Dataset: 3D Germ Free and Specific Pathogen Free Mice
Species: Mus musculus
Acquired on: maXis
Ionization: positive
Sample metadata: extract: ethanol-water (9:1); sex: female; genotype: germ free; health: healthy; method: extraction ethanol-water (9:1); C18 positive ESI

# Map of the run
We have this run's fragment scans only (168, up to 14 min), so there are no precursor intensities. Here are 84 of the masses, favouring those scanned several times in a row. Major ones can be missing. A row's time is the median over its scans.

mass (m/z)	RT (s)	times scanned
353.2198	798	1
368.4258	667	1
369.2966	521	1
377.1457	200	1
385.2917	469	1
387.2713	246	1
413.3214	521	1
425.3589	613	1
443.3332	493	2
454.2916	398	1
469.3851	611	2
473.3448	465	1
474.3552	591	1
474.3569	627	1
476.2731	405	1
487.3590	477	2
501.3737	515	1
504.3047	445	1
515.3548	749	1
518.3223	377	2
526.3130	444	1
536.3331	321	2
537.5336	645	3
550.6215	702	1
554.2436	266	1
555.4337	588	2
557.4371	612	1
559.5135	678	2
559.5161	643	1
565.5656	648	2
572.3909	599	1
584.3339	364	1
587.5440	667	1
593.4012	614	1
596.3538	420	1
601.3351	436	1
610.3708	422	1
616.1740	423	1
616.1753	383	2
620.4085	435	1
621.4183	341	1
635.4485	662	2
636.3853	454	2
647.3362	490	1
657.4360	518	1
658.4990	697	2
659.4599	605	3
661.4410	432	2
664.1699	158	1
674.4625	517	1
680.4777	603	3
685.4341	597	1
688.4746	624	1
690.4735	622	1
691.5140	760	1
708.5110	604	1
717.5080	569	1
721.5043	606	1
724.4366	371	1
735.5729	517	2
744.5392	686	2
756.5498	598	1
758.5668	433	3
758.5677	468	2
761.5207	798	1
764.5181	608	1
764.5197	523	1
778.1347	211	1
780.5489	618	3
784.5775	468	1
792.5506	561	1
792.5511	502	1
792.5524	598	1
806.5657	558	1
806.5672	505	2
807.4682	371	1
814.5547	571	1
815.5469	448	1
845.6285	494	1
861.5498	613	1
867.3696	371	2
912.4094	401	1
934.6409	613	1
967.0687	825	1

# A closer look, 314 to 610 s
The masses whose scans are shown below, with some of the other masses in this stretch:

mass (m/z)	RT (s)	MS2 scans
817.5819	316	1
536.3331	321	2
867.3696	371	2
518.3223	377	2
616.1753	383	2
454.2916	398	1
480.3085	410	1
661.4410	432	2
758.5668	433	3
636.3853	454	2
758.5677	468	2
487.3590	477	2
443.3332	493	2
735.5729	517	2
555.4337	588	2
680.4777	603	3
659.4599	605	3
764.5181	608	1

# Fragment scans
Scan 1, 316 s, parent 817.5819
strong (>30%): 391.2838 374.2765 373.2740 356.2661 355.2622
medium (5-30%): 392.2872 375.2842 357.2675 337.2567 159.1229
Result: Composition C48H81O10+; not identified further. Confidence 1.00. Class: Steroids and steroid derivatives.
Annotated peaks:
391.2838 C24H39O4+
373.2740 C24H37O3+
355.2622 C24H35O2+
337.2567 C17H37O6+

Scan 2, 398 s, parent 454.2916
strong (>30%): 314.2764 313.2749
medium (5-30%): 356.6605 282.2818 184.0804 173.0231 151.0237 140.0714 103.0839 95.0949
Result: lysophosphatidylethanolamine; LPE 16:0; C21H44NO7P; [M+H]+.
Annotated peaks:
313.2749 C19H37O3+
140.0714 C7H10NO2+

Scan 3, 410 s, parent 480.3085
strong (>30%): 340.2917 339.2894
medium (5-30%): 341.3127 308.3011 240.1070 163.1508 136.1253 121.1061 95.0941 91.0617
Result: lysophosphatidylethanolamine; LPE 18:1; C23H46NO7P; [M+H]+.
Annotated peaks:
339.2894 C21H39O3+

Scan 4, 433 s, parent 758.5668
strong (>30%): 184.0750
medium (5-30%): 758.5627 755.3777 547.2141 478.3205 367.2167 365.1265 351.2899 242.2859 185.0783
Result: [M+H]+ of PC 34:2, C42H80NO8P (rule-based lipid annotation). Sum composition; the individual chains are not resolved.
Annotated peaks:
758.5627 C42H81NO8P+ (precursor)
351.2899 C22H39O3+
184.0750 C12H10NO+

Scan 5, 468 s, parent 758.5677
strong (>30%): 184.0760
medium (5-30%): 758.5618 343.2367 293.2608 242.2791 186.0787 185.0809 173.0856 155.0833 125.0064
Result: C42H81NO8P+; most likely C42H80NO8P as [M+H]+. No structure assigned. Confidence 1.00. Class: Glycerophospholipids.
Annotated peaks:
758.5618 C42H81NO8P+ (precursor)
184.0760 C12H10NO+
155.0833 C5H16O3P+

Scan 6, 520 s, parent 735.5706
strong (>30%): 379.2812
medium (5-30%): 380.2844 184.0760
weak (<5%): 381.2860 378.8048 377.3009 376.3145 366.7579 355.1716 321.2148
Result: Composition C42H80NaO8+; not identified further. Confidence 0.95.
Annotated peaks:
379.2812 C21H40NaO4+

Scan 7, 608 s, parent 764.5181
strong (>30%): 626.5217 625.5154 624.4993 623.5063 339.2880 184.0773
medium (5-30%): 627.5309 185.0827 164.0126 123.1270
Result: Precursor ion composition C43H75NO8P+; no structure assigned.
Annotated peaks:
627.5309 C41H71O4+
625.5154 C41H69O4+
623.5063 C41H67O4+
339.2880 C21H39O3+

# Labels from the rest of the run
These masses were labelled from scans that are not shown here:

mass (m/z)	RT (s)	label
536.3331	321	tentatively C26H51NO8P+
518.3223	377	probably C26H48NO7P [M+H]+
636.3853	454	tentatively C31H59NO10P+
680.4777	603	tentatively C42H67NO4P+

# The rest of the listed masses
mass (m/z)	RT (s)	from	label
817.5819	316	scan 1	C48H81O10+
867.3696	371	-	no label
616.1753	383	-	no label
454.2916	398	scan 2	LPE 16:0, C21H44NO7P [M+H]+
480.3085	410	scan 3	LPE 18:1, C23H46NO7P [M+H]+
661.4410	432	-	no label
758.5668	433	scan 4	PC 34:2, C42H80NO8P [M+H]+
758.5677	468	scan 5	probably C42H80NO8P [M+H]+
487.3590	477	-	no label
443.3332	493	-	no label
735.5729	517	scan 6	C42H80NaO8+
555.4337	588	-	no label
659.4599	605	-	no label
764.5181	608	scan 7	C43H75NO8P+